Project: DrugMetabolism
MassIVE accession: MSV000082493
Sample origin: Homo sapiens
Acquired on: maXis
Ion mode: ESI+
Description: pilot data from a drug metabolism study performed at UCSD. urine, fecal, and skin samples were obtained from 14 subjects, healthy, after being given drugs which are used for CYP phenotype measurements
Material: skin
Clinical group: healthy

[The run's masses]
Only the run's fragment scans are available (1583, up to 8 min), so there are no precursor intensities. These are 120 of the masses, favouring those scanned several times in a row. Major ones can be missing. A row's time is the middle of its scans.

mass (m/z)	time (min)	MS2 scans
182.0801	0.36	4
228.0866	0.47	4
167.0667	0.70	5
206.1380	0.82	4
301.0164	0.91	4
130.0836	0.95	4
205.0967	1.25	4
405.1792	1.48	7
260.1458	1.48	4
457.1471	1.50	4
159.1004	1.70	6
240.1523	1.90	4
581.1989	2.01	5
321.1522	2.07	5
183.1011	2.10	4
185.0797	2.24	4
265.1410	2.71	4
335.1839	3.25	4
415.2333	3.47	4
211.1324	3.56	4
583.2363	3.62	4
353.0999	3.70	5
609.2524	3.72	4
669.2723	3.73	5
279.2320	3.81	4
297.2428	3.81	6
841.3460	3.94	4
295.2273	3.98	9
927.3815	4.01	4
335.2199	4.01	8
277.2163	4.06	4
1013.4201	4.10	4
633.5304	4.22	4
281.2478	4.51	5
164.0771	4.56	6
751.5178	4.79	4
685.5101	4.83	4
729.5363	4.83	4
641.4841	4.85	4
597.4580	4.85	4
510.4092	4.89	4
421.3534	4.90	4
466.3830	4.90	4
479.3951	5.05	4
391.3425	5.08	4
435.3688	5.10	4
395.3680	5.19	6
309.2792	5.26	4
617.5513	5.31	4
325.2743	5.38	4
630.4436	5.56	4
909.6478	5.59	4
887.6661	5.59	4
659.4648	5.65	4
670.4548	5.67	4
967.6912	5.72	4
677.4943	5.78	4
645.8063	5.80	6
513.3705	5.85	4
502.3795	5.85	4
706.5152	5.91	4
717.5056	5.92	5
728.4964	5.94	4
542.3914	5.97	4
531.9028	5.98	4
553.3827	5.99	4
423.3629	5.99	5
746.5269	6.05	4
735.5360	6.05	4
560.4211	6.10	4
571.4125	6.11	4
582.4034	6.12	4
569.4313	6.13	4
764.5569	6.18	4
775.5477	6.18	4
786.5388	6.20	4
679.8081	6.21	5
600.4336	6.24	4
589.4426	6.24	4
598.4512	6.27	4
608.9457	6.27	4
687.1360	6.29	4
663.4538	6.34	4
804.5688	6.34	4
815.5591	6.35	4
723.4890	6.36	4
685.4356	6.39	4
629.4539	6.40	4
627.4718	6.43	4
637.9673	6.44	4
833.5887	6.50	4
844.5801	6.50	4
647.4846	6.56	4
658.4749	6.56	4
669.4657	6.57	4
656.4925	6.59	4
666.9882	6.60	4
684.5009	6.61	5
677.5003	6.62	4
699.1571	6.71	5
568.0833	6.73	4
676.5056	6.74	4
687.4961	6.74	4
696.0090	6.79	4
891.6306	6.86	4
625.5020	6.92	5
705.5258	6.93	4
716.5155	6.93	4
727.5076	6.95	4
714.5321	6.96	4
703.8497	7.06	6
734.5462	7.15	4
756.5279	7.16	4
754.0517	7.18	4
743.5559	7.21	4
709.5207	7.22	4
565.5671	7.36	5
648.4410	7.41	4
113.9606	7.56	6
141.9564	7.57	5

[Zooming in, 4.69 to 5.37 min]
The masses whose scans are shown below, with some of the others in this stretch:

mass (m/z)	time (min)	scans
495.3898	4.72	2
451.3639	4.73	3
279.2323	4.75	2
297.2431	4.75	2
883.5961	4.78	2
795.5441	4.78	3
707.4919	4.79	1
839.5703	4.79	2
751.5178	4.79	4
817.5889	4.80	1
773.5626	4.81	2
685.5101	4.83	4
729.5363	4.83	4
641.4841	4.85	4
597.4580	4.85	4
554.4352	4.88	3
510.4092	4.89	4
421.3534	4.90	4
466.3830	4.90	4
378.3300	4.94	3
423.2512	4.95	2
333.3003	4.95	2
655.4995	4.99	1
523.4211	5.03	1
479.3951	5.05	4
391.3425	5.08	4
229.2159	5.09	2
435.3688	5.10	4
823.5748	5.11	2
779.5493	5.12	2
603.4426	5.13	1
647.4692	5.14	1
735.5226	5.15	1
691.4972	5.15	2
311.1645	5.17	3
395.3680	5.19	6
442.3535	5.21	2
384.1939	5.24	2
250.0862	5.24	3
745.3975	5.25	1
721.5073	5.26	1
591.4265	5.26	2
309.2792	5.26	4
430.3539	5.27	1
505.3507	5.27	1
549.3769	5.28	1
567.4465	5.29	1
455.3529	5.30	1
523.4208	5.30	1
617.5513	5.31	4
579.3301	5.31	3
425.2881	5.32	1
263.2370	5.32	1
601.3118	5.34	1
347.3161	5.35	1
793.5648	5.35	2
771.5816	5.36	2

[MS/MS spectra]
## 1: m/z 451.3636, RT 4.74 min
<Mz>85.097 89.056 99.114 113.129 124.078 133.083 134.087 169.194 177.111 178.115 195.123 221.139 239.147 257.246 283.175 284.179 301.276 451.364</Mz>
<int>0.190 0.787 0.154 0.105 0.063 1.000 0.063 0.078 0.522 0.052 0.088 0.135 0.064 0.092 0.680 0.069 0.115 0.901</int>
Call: Best ion formula, uncertain: C24H51O7+. This spectrum alone may not be enough to confirm it.
Candidates for C24H50O7 [M+H]+, with the chance of each:
0.29 Hexaethylene glycol monododecyl ether, CCCCCCCCCCCCOCCOCCOCCOCCOCCOCCO
0.71 something else
Annotated peaks:
169.194: C12H25+
195.123: C8H19O5+
239.147: C10H23O6+
257.246: C16H33O2+ loss of C8H18O5
283.175: C12H27O7+ loss of C12H24
451.364: precursor

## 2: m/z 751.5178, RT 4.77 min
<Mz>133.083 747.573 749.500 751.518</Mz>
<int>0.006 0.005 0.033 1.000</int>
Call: Composition C37H76NaO13+; not identified further. Another ion of the same compound would help confirm this.

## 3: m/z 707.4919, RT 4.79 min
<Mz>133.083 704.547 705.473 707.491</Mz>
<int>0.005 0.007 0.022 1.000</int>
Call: Composition C35H72NaO12+; not identified further. Another ion of the same compound would help confirm this.

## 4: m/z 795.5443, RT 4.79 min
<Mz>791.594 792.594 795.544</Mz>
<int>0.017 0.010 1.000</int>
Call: Best ion formula, uncertain: C39H80NaO14+. Another ion of the same compound would help confirm this.

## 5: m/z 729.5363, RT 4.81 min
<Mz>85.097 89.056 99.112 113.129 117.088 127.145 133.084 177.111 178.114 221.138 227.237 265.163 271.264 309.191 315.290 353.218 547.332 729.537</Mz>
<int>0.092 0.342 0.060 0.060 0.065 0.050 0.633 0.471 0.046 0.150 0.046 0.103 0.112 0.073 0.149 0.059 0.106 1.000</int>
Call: Tentatively CCCCCCCCCCCCCOCCOCCOCCOCCOCCOCCOCCOCCOCCOCCOCCOCCO or a related isomer (C37H76O13, [M+H]+). Class: Organooxygen compounds.
Candidates for C37H76O13 [M+H]+, with the chance of each:
0.36 CCCCCCCCCCCCCOCCOCCOCCOCCOCCOCCOCCOCCOCCOCCOCCOCCO
0.06 CC(C)CCCCCCCCCCOCCOCCOCCOCCOCCOCCOCCOCCOCCOCCOCCOCCO
0.05 CCCCCCC(CCCCC)COCCOCCOCCOCCOCCOCCOCCOCCOCCOCCOCCOCCO
0.04 CCCCCCCC(CCCCC)OCCOCCOCCOCCOCCOCCOCCOCCOCCOCCOCCOCCO
0.49 something else
Annotated peaks:
133.084: C6H13O3+
177.111: C8H17O4+
221.138: C10H21O5+
227.237: C15H31O+
265.163: C12H25O6+
271.264: C17H35O2+
309.191: C14H29O7+
315.290: C19H39O3+
353.218: C16H33O8+
547.332: C24H51O13+ loss of C13H26
729.537: precursor

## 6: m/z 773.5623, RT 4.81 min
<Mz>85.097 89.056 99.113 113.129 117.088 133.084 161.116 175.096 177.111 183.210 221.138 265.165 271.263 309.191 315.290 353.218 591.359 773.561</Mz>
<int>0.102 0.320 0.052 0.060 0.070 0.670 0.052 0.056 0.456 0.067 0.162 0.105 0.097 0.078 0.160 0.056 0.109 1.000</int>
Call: Best ion formula, uncertain: C39H81O14+. A better scan would help confirm this.
Candidates for C39H80O14 [M+H]+, with the chance of each:
0.30 CCCCCCCCCCCCCOCCOCCOCCOCCOCCOCCOCCOCCOCCOCCOCCOCCOCCO
0.70 something else
Annotated peaks:
133.084: C6H13O3+
161.116: C8H17O3+
175.096: C8H15O4+
177.111: C8H17O4+
183.210: C13H27+
221.138: C10H21O5+
265.165: C12H25O6+
271.263: C17H35O2+
309.191: C14H29O7+
315.290: C19H39O3+
353.218: C16H33O8+
591.359: C26H55O14+ loss of C13H26
773.561: precursor

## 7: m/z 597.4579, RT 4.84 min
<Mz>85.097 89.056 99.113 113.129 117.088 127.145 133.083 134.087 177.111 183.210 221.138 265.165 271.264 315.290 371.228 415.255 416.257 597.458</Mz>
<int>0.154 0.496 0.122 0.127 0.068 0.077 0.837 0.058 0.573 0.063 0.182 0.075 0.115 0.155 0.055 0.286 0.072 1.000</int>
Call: Ion C31H65O10+, likely [M+H]+ of C31H64O10; structure open. Class: Organooxygen compounds.
Candidates for C31H64O10 [M+H]+, with the chance of each:
0.32 CCCCCCCCCCCCCOCCOCCOCCOCCOCCOCCOCCOCCOCCO
0.05 CC(C)CCCCCCCCCCOCCOCCOCCOCCOCCOCCOCCOCCOCCO
0.04 CCCCCCCCCCC(C)COCCOCCOCCOCCOCCOCCOCCOCCOCCO
0.59 something else
Annotated peaks:
133.083: C6H13O3+
177.111: C8H17O4+
183.210: C13H27+
221.138: C10H21O5+
265.165: C12H25O6+
271.264: C17H35O2+
315.290: C19H39O3+
371.228: C16H35O9+
415.255: C18H39O10+ loss of C13H26
597.458: precursor

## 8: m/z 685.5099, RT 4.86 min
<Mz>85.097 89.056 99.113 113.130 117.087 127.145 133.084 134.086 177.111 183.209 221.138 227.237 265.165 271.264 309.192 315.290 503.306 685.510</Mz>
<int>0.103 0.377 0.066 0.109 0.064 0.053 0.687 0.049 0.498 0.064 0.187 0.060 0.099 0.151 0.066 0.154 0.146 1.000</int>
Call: Tentatively CCCCCCCCCCCCCOCCOCCOCCOCCOCCOCCOCCOCCOCCOCCOCCO or a related isomer (C35H72O12, [M+H]+). Class: Organooxygen compounds.
Candidates for C35H72O12 [M+H]+, with the chance of each:
0.37 CCCCCCCCCCCCCOCCOCCOCCOCCOCCOCCOCCOCCOCCOCCOCCO
0.04 CC(C)CCCCCCCCCCOCCOCCOCCOCCOCCOCCOCCOCCOCCOCCOCCO
0.59 something else
Annotated peaks:
133.084: C6H13O3+
177.111: C8H17O4+
183.209: C13H27+
221.138: C10H21O5+
227.237: C15H31O+
265.165: C12H25O6+
271.264: C17H35O2+
315.290: C19H39O3+
503.306: C22H47O12+ loss of C13H26
685.510: precursor

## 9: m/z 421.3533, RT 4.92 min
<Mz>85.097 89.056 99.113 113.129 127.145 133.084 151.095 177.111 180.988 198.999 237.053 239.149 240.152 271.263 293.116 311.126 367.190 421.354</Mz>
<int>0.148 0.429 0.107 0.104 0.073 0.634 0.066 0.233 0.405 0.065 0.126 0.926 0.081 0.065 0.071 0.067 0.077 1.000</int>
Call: Ion C23H49O6+, likely [M+H]+ of C23H48O6; structure open. Class: Organooxygen compounds.
Candidates for C23H48O6 [M+H]+, with the chance of each:
0.26 2-[2-[2-[2-(2-tridecoxyethoxy)ethoxy]ethoxy]ethoxy]ethanol, CCCCCCCCCCCCCOCCOCCOCCOCCOCCO
0.74 something else
Annotated peaks:
151.095: C6H15O4+
239.149: C10H23O6+ loss of C13H26
271.263: C17H35O2+ loss of C6H14O4
421.354: precursor

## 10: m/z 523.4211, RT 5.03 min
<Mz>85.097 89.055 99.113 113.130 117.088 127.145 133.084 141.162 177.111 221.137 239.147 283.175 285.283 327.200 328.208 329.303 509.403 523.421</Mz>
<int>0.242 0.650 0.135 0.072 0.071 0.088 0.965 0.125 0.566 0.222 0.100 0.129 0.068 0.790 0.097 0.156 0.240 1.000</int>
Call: Ion C28H59O8+, likely [M+H]+ of C28H58O8; structure open. Class: Organooxygen compounds.
Candidates for C28H58O8 [M+H]+, with the chance of each:
0.45 CCCCCCCCCCCCCCOCCOCCOCCOCCOCCOCCOCCO
0.55 something else
Annotated peaks:
141.162: C10H21+
239.147: C10H23O6+
283.175: C12H27O7+
327.200: C14H31O8+ loss of C14H28
329.303: C20H41O3+ loss of C8H18O5
509.403: C27H57O8+ loss of CH2
523.421: precursor

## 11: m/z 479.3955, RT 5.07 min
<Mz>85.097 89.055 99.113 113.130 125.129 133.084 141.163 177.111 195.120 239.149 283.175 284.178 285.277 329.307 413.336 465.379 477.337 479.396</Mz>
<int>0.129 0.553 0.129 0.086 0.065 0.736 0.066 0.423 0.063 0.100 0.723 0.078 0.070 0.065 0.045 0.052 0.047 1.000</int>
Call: Ion C26H55O7+, likely [M+H]+ of C26H54O7; structure open. Class: Organooxygen compounds.
Candidates for C26H54O7 [M+H]+, with the chance of each:
0.47 3,6,9,12,15,18-Hexaoxadotriacontan-1-ol, CCCCCCCCCCCCCCOCCOCCOCCOCCOCCOCCO
0.53 something else
Annotated peaks:
141.163: C10H21+
195.120: C8H19O5+
239.149: C10H23O6+
283.175: C12H27O7+ loss of C14H28
285.277: C18H37O2+ loss of C8H18O5
465.379: C25H53O7+ loss of CH2
479.396: precursor

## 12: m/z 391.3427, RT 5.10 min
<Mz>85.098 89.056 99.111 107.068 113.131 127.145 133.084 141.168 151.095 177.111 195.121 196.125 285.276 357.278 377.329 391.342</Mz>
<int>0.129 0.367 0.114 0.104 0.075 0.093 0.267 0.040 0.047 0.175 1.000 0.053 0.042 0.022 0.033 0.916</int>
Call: Ion C22H47O5+, likely [M+H]+ of C22H46O5; structure open. Class: Organooxygen compounds.
Candidates for C22H46O5 [M+H]+, with the chance of each:
0.48 2-[2-[2-(2-tetradecoxyethoxy)ethoxy]ethoxy]ethanol, CCCCCCCCCCCCCCOCCOCCOCCOCCO
0.52 something else
Annotated peaks:
107.068: C4H11O3+
113.131: C8H17+
151.095: C6H15O4+
195.121: C8H19O5+ loss of C14H28
285.276: C18H37O2+ loss of C4H10O3
391.342: precursor

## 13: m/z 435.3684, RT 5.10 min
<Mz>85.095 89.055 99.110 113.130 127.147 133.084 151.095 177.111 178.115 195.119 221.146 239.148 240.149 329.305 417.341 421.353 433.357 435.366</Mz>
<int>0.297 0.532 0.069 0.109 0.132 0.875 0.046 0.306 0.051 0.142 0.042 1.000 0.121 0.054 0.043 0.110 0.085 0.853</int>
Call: Ion C24H51O6+, likely [M+H]+ of C24H50O6; structure open. Class: Organooxygen compounds.
Candidates for C24H50O6 [M+H]+, with the chance of each:
0.47 CCCCCCCCCCCCCCOCCOCCOCCOCCOCCO
0.53 something else
Annotated peaks:
113.130: C8H17+
127.147: C9H19+
151.095: C6H15O4+
195.119: C8H19O5+
239.148: C10H23O6+ loss of C14H28
329.305: C20H41O3+ loss of C4H10O3
421.353: C23H49O6+ loss of CH2
435.366: precursor

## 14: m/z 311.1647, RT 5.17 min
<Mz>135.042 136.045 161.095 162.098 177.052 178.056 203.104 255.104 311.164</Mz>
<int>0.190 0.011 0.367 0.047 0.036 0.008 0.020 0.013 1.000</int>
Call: [M+H]+ of Avobenzone (C20H22O3); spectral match. COc1ccc(C(=O)CC(=O)c2ccc(C(C)(C)C)cc2)cc1 No standard was run, so an isomer is possible. (Phenylpropanoids and polyketides > Linear 1,3-diarylpropanoids).
Annotated peaks:
135.042: C8H7O2+ methylenedioxybenzyl or methoxybenzoyl
161.095: C11H13O+ loss of C9H10O2
177.052: C10H9O3+ loss of C10H14
203.104: C13H15O2+ loss of C7H8O
311.164: precursor

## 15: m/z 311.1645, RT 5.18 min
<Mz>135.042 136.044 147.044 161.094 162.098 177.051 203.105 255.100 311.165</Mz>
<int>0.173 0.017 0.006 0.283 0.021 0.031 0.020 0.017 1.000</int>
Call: Putatively Avobenzone (C20H22O3, [M+H]+): c1(C(=O)CC(=O)c2ccc(OC)cc2)ccc(C(C)(C)C)cc1. (Phenylpropanoids and polyketides / Linear 1,3-diarylpropanoids).
Annotated peaks:
135.042: C8H7O2+ methylenedioxybenzyl or methoxybenzoyl
147.044: C9H7O2+ loss of C11H16O
161.094: C11H13O+ loss of C9H10O2
203.105: C13H15O2+ loss of C7H8O
255.100: C16H15O3+ loss of C4H8
311.165: precursor

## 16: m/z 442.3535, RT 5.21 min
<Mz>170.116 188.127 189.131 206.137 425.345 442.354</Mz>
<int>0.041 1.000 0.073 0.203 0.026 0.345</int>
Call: Ion C25H48NO5+, likely [M+H]+ of C25H47NO5; structure open. Class: Fatty Acyls.
Annotated peaks:
170.116: C9H16NO2+
188.127: C9H18NO3+
206.137: C9H20NO4+
442.354: precursor

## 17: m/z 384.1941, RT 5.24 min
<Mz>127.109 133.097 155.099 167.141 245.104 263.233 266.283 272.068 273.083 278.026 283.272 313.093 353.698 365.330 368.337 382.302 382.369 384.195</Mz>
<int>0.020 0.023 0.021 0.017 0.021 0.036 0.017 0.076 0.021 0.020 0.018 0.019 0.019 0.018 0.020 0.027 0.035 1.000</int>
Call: Best ion formula, uncertain: C24H27NNaO2+. A better scan would help confirm this.

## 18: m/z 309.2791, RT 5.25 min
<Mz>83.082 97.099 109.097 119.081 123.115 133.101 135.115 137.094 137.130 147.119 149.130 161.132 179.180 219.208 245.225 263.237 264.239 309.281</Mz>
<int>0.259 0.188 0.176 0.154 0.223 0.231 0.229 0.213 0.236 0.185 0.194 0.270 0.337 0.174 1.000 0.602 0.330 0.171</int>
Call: Ion C20H37O2+, likely [M+H]+ of C20H36O2; structure open. Class: Fatty Acyls.
Annotated peaks:
97.099: C7H13+
123.115: C9H15+ loss of C11H22O2
133.101: C10H13+
135.115: C10H15+ loss of C10H22O2
137.094: C9H13O+ loss of C11H24O
137.130: C10H17+ loss of C10H20O2
149.130: C11H17+ loss of C9H20O2
161.132: C12H17+
179.180: C13H23+ loss of C7H14O2
219.208: C16H27+ loss of C4H10O2
245.225: C18H29+
263.237: C18H31O+ loss of C2H6O

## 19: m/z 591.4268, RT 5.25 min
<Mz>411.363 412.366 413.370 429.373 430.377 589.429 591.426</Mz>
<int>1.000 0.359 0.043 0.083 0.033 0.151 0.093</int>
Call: Ion C35H59O7+, likely [M+H]+ of C35H58O7; structure open.
Candidates for C35H58O7 [M+H]+, with the chance of each:
0.47 CCC(CCC(C)C1CCC2C3C(=O)C=C4CC(OC5OC(CO)C(O)C(O)C5O)CCC4(C)C3CCC12C)C(C)C
0.53 something else
Annotated peaks:
411.363: C29H47O+ loss of C6H12O6
429.373: C29H49O2+ loss of C6H10O5
591.426: precursor

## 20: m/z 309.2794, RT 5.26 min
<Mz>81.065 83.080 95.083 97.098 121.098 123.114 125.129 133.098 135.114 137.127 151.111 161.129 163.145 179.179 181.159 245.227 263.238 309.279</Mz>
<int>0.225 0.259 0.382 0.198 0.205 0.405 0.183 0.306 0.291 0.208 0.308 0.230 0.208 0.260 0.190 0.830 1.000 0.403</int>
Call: Composition C20H37O2+; not identified further. A better scan would help confirm this. Much of the strong signal is not assigned to this ion.

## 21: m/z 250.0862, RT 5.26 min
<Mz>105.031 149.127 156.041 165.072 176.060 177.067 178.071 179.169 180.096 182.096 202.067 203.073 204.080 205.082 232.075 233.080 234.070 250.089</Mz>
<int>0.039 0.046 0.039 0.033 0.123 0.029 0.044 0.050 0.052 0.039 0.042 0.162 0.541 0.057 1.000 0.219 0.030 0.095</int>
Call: Tentatively 2-Cyano-3,3-diphenylacrylic acid, N#CC(C(=O)O)=C(c1ccccc1)c1ccccc1 (C16H11NO2, [M+H]+).
Candidates for C16H11NO2 [M+H]+, with the chance of each:
0.64 2-Cyano-3,3-diphenylacrylic acid, N#CC(C(=O)O)=C(c1ccccc1)c1ccccc1
0.36 something else
Annotated peaks:
204.080: C15H10N+ loss of CH2O2
232.075: C16H10NO+ loss of H2O

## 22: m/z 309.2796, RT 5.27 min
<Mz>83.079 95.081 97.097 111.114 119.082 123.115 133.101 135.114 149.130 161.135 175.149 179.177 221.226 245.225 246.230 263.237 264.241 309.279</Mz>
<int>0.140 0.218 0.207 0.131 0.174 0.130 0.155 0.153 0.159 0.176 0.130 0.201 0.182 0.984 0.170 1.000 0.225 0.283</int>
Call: Ion C20H37O2+, likely [M+H]+ of C20H36O2; structure open. Class: Fatty Acyls.
Annotated peaks:
123.115: C9H15+ loss of C11H22O2
133.101: C10H13+
135.114: C10H15+ loss of C10H22O2
149.130: C11H17+ loss of C9H20O2
179.177: C13H23+ loss of C7H14O2
221.226: C16H29+ loss of C4H8O2
245.225: C18H29+
263.237: C18H31O+ loss of C2H6O
309.279: precursor

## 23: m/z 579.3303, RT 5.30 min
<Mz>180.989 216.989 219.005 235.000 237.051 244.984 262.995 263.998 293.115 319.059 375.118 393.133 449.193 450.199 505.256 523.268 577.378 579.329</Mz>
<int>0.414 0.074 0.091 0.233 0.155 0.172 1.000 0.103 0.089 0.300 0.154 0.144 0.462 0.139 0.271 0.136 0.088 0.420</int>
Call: Best ion formula, uncertain: C28H52O10P+. Another ion of the same compound would help confirm this.

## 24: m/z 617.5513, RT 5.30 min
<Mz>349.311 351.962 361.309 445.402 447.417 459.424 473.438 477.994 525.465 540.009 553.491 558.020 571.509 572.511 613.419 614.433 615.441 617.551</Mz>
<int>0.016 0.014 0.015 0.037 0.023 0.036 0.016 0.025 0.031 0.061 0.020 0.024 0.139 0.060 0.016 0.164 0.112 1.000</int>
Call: Composition C40H73O4+; not identified further. A better scan would help confirm this.

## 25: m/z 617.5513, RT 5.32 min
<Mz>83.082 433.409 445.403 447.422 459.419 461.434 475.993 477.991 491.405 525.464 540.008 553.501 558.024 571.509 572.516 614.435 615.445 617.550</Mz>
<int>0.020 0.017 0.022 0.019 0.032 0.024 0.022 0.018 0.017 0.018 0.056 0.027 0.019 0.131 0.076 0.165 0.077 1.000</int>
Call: Best ion formula, uncertain: C40H73O4+. Another ion of the same compound would help confirm this.

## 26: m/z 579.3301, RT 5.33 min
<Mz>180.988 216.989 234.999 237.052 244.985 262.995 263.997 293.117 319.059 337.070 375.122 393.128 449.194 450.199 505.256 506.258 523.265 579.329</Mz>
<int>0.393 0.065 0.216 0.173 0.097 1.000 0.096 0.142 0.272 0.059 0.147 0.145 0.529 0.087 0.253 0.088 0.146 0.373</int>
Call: Best ion formula, uncertain: C28H52O10P+.
Annotated peaks:
180.988: C4H6O6P+
216.989: C7H6O6P+
244.985: C8H6O7P+
293.117: C19H17O3+
393.128: C16H26O9P+ loss of C12H26O
449.194: C20H34O9P+ loss of C8H18O
505.256: C24H42O9P+ loss of C4H10O
523.265: C24H44O10P+ loss of C4H8
579.329: precursor

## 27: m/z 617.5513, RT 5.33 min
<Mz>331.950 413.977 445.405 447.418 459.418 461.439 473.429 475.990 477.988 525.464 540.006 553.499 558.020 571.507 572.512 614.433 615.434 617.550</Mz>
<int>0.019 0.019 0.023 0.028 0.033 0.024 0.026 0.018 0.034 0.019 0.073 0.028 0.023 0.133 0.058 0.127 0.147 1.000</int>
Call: Composition C40H73O4+; not identified further. A better scan would help confirm this.

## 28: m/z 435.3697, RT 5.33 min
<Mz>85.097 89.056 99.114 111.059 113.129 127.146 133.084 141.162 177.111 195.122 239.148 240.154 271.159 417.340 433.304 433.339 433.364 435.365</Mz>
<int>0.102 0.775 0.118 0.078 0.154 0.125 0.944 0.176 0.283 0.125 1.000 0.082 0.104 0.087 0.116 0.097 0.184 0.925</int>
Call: Ion C24H51O6+, likely [M+H]+ of C24H50O6; structure open. A better scan would help confirm this.
Candidates for C24H50O6 [M+H]+, with the chance of each:
0.35 CCCCCCCCCCCCCCOCCOCCOCCOCCOCCO
0.07 CCCCCCCOCCOCCOCCOCCOCCOCCCCCCC
0.04 CCCCCCCCOCCOCCOCCOCCOCCOCCCCCC
0.54 something else
Annotated peaks:
127.146: C9H19+
141.162: C10H21+
195.122: C8H19O5+
239.148: C10H23O6+ loss of C14H28
435.365: precursor

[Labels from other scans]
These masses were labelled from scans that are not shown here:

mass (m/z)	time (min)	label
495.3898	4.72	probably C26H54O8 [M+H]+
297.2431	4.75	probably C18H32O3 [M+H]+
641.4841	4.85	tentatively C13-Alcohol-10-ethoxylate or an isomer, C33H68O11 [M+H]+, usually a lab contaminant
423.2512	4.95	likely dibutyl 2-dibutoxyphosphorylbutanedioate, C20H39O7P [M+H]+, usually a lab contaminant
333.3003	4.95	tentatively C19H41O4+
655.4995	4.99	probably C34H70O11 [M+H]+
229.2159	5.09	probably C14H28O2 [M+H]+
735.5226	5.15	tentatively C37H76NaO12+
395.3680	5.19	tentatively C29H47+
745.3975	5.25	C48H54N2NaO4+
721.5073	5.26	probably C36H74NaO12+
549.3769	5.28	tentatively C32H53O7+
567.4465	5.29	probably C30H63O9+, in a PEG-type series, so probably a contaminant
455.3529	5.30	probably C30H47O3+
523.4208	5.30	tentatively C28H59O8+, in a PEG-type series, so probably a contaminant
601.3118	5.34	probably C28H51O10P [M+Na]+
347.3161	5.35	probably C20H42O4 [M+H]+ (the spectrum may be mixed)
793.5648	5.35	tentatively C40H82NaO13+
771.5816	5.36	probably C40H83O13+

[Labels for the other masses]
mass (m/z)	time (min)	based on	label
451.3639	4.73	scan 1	tentatively C24H51O7+
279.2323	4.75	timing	probably [M+H-H2O]+ of the molecule that gives 297.2431 (C18H32O3)
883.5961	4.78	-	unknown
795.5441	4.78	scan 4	tentatively C39H80NaO14+
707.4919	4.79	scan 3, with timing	probably [M+Na]+ of the molecule that gives 685.5101 (C35H72O12), usually a lab contaminant
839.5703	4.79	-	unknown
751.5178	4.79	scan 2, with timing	probably [M+Na]+ of the molecule that gives 729.5363 (C37H76O13), usually a lab contaminant
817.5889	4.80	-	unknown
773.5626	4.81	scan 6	tentatively C39H81O14+
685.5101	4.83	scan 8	tentatively CCCCCCCCCCCCCOCCOCCOCCOCCOCCOCCOCCOCCOCCOCCOCCO or an isomer, C35H72O12 [M+H]+, usually a lab contaminant
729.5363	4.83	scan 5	tentatively CCCCCCCCCCCCCOCCOCCOCCOCCOCCOCCOCCOCCOCCOCCOCCOCCO or an isomer, C37H76O13 [M+H]+, usually a lab contaminant
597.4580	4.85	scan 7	probably C31H64O10 [M+H]+
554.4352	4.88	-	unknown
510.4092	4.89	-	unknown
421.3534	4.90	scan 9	probably C23H48O6 [M+H]+
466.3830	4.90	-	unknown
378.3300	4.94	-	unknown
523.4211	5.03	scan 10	probably C28H58O8 [M+H]+, in a PEG-type series, so probably a contaminant
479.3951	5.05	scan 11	probably C26H54O7 [M+H]+, in a PEG-type series, so probably a contaminant
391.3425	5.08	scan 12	probably C22H46O5 [M+H]+, in a PEG-type series, so probably a contaminant
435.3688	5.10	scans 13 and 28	probably C24H50O6 [M+H]+, in a PEG-type series, so probably a contaminant
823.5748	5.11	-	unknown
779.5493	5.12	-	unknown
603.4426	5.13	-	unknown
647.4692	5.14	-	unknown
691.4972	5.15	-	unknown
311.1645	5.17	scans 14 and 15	putatively Avobenzone, C20H22O3 [M+H]+
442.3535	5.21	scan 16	probably C25H47NO5 [M+H]+
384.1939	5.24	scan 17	tentatively C24H27NNaO2+
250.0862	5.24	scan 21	tentatively 2-Cyano-3,3-diphenylacrylic acid, C16H11NO2 [M+H]+
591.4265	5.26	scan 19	probably C35H58O7 [M+H]+
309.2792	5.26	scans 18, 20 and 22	probably C20H36O2 [M+H]+
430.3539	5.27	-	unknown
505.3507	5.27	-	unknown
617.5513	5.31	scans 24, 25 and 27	probably C40H73O4+
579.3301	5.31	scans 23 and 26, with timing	probably [M+H]+ of the molecule that gives 601.3118 (C28H51O10P)
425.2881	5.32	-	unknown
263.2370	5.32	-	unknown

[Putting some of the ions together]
- At 4.75 min, 2 masses probably come from one molecule, C18H32O3: 297.2431 [M+H]+ and 279.2323 [M+H-H2O]+.
- At 4.83 min, 2 masses probably come from one molecule, tentatively CCCCCCCCCCCCCOCCOCCOCCOCCOCCOCCOCCOCCOCCOCCOCCO or an isomer (C35H72O12), usually a lab contaminant: 685.5101 [M+H]+ and 707.4919 [M+Na]+.
- At 4.83 min, 2 masses probably come from one molecule, tentatively CCCCCCCCCCCCCOCCOCCOCCOCCOCCOCCOCCOCCOCCOCCOCCOCCO or an isomer (C37H76O13), usually a lab contaminant: 729.5363 [M+H]+ and 751.5178 [M+Na]+.
- At 5.34 min, 2 masses probably come from one molecule, C28H51O10P: 601.3118 [M+Na]+ and 579.3301 [M+H]+.